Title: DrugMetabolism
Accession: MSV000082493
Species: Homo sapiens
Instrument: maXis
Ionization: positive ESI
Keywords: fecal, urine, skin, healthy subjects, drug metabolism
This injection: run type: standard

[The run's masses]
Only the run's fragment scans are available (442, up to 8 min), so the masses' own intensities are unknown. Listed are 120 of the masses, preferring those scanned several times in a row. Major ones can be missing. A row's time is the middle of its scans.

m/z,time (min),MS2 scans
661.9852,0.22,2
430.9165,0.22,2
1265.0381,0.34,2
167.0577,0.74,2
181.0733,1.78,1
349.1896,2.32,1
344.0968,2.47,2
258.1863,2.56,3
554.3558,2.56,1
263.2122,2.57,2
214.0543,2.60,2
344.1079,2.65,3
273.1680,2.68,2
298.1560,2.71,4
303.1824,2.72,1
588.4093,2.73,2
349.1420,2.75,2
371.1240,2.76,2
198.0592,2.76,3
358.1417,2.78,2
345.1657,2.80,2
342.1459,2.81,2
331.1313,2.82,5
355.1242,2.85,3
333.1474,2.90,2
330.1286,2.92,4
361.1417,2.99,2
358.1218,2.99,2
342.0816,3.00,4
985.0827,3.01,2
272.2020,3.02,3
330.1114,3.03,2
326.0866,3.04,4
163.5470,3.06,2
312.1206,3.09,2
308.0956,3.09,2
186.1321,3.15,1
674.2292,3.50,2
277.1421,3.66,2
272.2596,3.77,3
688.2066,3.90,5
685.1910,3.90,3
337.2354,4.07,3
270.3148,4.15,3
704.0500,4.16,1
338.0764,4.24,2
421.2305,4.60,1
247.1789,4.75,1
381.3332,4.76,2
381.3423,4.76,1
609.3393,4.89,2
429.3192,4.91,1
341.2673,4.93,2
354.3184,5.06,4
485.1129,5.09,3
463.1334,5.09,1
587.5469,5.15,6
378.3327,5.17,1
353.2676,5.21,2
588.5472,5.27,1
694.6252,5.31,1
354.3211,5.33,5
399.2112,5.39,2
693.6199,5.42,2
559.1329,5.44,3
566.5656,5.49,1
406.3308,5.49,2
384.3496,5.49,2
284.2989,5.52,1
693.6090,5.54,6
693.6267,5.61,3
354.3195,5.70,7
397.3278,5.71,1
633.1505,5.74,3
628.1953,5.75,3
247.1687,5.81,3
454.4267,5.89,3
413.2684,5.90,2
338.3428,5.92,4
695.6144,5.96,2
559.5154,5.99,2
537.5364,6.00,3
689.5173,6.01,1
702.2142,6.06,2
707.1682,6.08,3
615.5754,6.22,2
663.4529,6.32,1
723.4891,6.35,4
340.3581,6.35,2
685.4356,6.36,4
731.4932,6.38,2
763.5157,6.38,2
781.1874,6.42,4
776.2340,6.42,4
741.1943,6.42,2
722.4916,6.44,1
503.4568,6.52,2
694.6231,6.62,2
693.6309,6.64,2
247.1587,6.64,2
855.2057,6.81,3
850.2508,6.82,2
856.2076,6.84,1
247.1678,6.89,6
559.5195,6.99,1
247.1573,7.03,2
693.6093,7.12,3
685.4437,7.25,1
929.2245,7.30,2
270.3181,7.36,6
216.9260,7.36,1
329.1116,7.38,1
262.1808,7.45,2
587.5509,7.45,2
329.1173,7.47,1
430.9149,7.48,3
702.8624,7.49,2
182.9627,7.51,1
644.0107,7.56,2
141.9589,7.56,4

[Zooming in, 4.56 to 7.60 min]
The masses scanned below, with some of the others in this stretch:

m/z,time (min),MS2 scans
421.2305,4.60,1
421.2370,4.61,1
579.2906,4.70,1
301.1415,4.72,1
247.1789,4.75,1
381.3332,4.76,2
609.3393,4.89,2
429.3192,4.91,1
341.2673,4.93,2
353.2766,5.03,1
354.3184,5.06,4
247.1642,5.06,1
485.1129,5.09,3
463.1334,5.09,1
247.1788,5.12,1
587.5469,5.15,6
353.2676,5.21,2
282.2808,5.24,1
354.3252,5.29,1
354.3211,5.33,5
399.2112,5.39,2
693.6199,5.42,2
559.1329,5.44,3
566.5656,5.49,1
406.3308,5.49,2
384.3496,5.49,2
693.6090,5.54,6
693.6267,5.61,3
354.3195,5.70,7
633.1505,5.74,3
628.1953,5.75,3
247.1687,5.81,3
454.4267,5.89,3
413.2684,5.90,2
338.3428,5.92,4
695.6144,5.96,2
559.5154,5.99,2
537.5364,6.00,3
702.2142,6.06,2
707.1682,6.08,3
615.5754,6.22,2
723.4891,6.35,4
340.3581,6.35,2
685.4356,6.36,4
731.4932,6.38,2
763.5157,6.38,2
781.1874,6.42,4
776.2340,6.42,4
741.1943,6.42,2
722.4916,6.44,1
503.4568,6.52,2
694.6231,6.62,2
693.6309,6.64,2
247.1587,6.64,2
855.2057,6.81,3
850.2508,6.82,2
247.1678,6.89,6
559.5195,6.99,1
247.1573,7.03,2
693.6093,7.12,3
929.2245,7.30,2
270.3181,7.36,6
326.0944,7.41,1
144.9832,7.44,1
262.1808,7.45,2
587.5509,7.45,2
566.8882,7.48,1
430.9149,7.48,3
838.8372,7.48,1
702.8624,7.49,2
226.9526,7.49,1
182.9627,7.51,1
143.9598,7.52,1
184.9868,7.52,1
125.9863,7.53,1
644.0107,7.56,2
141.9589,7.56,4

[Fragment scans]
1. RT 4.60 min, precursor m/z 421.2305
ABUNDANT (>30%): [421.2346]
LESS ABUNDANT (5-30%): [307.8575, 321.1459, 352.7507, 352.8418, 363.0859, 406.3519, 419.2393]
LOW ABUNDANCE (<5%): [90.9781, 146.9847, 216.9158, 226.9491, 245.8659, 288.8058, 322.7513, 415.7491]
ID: Tentative composition C18H39NaO7P+.

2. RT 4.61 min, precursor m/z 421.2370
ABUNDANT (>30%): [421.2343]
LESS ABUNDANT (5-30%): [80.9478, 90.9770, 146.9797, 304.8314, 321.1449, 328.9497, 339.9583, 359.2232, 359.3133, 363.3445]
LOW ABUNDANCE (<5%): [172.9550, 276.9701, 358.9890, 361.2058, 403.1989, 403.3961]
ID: Composition C18H39NaO7P+; not identified further. This scan alone may not settle the call.

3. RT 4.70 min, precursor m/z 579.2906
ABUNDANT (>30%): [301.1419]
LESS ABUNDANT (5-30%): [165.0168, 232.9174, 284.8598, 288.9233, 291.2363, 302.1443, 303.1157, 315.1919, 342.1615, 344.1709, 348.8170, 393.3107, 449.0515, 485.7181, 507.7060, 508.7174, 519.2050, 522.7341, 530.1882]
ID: Tentative composition C32H44NaO8+. This scan alone may not settle the call.

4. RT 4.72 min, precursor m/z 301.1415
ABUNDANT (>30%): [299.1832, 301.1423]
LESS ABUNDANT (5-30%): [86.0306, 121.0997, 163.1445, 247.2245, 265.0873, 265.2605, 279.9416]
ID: Tentative composition C16H22NaO4+. This scan alone may not settle the call.

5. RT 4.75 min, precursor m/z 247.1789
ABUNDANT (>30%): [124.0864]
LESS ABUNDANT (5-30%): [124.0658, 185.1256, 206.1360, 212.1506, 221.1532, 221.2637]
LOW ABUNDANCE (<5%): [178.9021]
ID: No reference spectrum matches. Ranked ion formulas (unconfirmed): C15H23N2O+, score 0.20.

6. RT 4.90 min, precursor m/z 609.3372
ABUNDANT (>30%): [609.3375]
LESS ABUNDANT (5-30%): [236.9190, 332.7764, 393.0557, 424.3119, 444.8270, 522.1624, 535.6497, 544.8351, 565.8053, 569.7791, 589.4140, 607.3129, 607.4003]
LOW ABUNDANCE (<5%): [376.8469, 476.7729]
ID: Composition C34H50NaO8+; not identified further. This ion alone may not settle the call.

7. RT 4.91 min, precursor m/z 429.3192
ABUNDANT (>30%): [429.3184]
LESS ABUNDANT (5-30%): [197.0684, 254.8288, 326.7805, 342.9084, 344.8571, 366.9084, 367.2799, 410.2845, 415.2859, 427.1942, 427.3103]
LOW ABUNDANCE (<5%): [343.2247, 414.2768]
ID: Tentative composition C24H45O6+. This scan alone may not settle the call.

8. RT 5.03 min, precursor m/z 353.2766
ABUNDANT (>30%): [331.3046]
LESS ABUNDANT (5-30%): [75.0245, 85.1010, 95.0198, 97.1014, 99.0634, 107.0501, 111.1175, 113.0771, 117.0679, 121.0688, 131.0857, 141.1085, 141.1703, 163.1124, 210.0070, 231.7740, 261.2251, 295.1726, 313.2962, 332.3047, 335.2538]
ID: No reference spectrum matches. Formula: undetermined. By mass alone: 131.0857 C10H11+, 111.1175 C8H15+, 97.1014 C7H13+, 85.1010 C6H13+.

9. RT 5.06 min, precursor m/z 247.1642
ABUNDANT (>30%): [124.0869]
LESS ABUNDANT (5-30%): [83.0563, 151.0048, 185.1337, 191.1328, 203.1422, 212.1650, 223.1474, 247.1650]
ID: Tentative composition C12H19N6+. This scan alone may not settle the call.
Annotated peaks:
  m/z 124.0869 C6H10N3+ loss of C6H9N3
  m/z 247.1650 C12H19N6+ (precursor)

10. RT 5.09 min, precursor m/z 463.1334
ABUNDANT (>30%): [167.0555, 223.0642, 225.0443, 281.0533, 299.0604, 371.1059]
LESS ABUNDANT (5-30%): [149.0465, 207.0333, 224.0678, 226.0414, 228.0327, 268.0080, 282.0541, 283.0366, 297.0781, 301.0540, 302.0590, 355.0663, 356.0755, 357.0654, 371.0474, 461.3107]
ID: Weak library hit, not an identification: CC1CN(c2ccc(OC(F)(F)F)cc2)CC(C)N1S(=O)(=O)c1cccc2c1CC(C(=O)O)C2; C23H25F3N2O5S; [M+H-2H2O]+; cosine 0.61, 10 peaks. Formula: undetermined.

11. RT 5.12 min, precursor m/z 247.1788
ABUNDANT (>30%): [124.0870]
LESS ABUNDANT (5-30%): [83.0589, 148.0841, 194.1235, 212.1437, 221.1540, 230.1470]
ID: [M+H]+ of C15H22N2O, probably CC(=O)NCCCCNCC=Cc1ccccc1.
Annotated peaks:
  m/z 83.0589 C4H7N2+ loss of C11H16O
  m/z 212.1437 C15H18N+ loss of H2O + NH3
Chance of each structure for C15H22N2O [M+H]+:
  CC(=O)NCCCCNCC=Cc1ccccc1 79%
  something else 21%

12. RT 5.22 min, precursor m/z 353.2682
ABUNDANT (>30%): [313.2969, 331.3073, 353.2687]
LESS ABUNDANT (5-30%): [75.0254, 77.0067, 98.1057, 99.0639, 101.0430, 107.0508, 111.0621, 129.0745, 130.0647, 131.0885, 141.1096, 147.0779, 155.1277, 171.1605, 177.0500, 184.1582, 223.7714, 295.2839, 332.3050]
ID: Tentative composition C19H38NaO4+. This ion alone may not settle the call. Much of the strong signal is not assigned to this ion.

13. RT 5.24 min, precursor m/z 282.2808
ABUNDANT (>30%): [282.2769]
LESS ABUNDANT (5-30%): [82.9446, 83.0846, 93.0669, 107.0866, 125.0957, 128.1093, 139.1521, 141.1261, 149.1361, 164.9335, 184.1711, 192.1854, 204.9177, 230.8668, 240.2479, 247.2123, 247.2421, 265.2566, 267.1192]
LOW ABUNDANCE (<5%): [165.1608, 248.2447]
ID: Tentative composition C18H36NO+.

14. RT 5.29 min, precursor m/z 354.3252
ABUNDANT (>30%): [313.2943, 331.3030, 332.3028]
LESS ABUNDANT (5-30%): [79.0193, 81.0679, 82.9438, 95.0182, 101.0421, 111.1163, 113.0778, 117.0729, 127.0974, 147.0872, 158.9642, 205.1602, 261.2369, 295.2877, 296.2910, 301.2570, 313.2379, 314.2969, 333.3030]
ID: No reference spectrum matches. Formula: undetermined. By mass alone: 111.1163 C8H15+.

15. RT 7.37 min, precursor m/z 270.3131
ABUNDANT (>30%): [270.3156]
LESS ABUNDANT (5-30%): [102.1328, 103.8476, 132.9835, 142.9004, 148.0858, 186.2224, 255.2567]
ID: Composition C18H40N+; not identified further. This scan alone may not settle the call.

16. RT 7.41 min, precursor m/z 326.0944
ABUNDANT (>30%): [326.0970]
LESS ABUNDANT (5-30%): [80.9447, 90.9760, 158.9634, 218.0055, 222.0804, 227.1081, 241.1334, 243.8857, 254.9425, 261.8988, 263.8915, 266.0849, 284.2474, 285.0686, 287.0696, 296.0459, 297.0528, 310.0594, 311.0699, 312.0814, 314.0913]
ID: Tentative composition C17H16N3O2S+. This scan alone may not settle the call.

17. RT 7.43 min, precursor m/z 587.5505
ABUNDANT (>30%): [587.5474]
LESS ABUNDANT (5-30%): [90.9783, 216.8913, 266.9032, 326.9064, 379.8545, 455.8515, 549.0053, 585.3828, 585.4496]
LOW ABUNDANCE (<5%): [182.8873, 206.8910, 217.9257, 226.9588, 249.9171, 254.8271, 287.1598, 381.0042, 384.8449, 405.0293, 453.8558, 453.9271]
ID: Composition C36H72N2NaO2+; not identified further. This ion alone may not settle the call.

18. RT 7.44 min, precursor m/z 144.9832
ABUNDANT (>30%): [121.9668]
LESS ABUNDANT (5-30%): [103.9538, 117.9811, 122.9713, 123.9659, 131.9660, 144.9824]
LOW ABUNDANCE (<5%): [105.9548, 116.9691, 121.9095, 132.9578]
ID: Reads as inorganic or metal-containing ion.

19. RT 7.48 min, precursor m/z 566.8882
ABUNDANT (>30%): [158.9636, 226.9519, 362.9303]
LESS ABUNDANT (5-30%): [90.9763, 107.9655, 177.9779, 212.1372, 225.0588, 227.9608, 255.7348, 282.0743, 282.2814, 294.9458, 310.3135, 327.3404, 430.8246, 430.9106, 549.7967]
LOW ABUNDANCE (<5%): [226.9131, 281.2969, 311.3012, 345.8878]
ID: Reads as salt cluster ion.

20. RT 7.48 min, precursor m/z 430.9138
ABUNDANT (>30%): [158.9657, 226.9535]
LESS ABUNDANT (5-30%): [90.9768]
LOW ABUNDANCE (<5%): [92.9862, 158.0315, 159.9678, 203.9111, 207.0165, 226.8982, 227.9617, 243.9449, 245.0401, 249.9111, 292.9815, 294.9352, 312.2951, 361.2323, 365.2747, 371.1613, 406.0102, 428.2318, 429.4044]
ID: Reads as salt cluster ion.

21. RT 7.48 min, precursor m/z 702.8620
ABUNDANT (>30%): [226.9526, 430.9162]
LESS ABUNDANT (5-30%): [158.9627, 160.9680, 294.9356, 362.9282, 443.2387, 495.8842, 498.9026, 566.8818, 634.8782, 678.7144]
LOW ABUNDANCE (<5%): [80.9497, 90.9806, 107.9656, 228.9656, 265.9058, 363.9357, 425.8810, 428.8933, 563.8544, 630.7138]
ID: Reads as salt cluster ion.

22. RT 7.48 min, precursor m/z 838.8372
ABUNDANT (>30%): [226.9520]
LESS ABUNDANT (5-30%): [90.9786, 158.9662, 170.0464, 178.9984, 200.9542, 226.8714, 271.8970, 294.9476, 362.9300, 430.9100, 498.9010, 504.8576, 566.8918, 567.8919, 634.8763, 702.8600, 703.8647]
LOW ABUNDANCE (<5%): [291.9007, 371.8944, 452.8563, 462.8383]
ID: Reads as salt cluster ion.

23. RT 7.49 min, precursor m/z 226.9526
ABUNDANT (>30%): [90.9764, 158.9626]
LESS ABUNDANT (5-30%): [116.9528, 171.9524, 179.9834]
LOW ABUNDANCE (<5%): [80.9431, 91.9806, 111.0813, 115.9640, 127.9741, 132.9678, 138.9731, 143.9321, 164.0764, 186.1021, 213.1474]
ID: Reads as salt cluster ion. This scan alone may not settle the call.

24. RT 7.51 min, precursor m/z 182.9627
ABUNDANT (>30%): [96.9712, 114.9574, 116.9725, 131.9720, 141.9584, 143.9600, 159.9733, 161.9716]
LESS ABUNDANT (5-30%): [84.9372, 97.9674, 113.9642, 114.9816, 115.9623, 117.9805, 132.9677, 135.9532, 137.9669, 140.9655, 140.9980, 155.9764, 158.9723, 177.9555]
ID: Reads as inorganic or metal-containing ion.

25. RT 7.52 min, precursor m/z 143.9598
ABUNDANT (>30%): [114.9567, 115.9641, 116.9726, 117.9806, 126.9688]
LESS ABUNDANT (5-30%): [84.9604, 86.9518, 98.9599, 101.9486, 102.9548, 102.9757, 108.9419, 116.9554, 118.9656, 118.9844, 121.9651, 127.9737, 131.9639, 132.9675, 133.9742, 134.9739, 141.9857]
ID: Reads as inorganic or metal-containing ion.

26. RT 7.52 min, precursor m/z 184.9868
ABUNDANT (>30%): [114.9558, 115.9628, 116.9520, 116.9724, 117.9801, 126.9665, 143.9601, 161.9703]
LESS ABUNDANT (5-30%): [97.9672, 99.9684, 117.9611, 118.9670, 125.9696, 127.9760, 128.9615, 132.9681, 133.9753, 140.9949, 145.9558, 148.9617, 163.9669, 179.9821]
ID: Reads as inorganic or metal-containing ion.

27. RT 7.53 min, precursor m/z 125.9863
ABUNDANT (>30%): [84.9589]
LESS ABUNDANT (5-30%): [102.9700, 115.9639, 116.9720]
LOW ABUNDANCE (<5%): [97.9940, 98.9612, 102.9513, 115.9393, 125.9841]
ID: Reads as inorganic or metal-containing ion.

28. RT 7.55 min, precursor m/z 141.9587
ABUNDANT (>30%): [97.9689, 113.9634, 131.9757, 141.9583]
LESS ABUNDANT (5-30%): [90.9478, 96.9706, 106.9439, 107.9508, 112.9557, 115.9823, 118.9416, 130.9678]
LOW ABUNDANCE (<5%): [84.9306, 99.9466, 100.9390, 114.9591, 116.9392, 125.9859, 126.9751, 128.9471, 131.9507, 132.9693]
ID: Reads as inorganic or metal-containing ion.

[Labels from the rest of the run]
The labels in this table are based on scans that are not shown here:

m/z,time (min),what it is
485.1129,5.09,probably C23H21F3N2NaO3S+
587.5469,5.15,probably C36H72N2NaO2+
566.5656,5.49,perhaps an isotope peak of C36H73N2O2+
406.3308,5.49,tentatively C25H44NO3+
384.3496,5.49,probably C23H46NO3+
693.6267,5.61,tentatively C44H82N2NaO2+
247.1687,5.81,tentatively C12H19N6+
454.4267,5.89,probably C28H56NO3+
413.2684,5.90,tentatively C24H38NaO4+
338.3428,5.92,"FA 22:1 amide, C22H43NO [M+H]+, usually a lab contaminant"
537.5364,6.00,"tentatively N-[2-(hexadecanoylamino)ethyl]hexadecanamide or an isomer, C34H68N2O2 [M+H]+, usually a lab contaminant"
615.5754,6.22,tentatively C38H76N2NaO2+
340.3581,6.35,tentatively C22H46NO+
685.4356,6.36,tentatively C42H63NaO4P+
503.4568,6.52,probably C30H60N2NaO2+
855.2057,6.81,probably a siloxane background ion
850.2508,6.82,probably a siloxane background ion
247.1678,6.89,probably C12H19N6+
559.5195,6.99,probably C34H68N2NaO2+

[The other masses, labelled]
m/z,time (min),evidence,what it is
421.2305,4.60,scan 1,tentatively C18H39NaO7P+
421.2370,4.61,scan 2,probably C18H39NaO7P+
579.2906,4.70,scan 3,tentatively C32H44NaO8+
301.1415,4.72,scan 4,tentatively C16H22NaO4+
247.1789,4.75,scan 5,not assigned
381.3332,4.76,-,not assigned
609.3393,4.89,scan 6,probably C34H50NaO8+
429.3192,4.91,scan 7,tentatively C24H45O6+
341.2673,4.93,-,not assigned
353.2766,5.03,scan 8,not assigned
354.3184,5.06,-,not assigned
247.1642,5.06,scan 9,tentatively C12H19N6+
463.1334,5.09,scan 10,not assigned
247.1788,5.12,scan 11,"likely CC(=O)NCCCCNCC=Cc1ccccc1, C15H22N2O [M+H]+"
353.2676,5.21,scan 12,tentatively C19H38NaO4+ (the spectrum may be mixed)
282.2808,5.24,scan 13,tentatively C18H36NO+
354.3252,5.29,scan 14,not assigned
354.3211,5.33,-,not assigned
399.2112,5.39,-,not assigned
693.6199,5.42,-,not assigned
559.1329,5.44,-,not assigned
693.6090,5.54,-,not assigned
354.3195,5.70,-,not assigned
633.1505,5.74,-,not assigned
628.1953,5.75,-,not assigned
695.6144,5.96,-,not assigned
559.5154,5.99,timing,"probably [M+Na]+ of the molecule that gives 537.5364 (tentatively N-[2-(hexadecanoylamino)ethyl]hexadecanamide or an isomer), usually a lab contaminant"
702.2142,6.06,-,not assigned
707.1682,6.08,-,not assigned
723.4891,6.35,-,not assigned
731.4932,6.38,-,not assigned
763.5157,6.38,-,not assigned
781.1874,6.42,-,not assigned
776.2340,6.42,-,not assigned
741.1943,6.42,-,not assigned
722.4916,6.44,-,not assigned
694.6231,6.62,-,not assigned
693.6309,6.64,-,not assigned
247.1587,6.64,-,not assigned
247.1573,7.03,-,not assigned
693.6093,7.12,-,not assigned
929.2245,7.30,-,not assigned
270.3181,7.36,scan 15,probably C18H40N+
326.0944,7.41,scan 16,tentatively C17H16N3O2S+
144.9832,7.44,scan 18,probably an inorganic or metal-containing ion
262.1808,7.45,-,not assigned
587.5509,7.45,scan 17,probably C36H72N2NaO2+
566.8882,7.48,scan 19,probably a salt cluster ion
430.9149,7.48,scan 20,probably a salt cluster ion
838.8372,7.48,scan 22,probably a salt cluster ion
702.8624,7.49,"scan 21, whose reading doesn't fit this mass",not assigned
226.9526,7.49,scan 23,probably a salt cluster ion
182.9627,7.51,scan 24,probably an inorganic or metal-containing ion
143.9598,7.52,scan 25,probably an inorganic or metal-containing ion
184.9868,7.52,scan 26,probably an inorganic or metal-containing ion
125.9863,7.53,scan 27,probably an inorganic or metal-containing ion
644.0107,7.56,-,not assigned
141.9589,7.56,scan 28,probably an inorganic or metal-containing ion

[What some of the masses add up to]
- At 6.00 min, 2 masses probably come from one molecule, tentatively N-[2-(hexadecanoylamino)ethyl]hexadecanamide or an isomer (C34H68N2O2), usually a lab contaminant: 537.5364 [M+H]+ and 559.5154 [M+Na]+.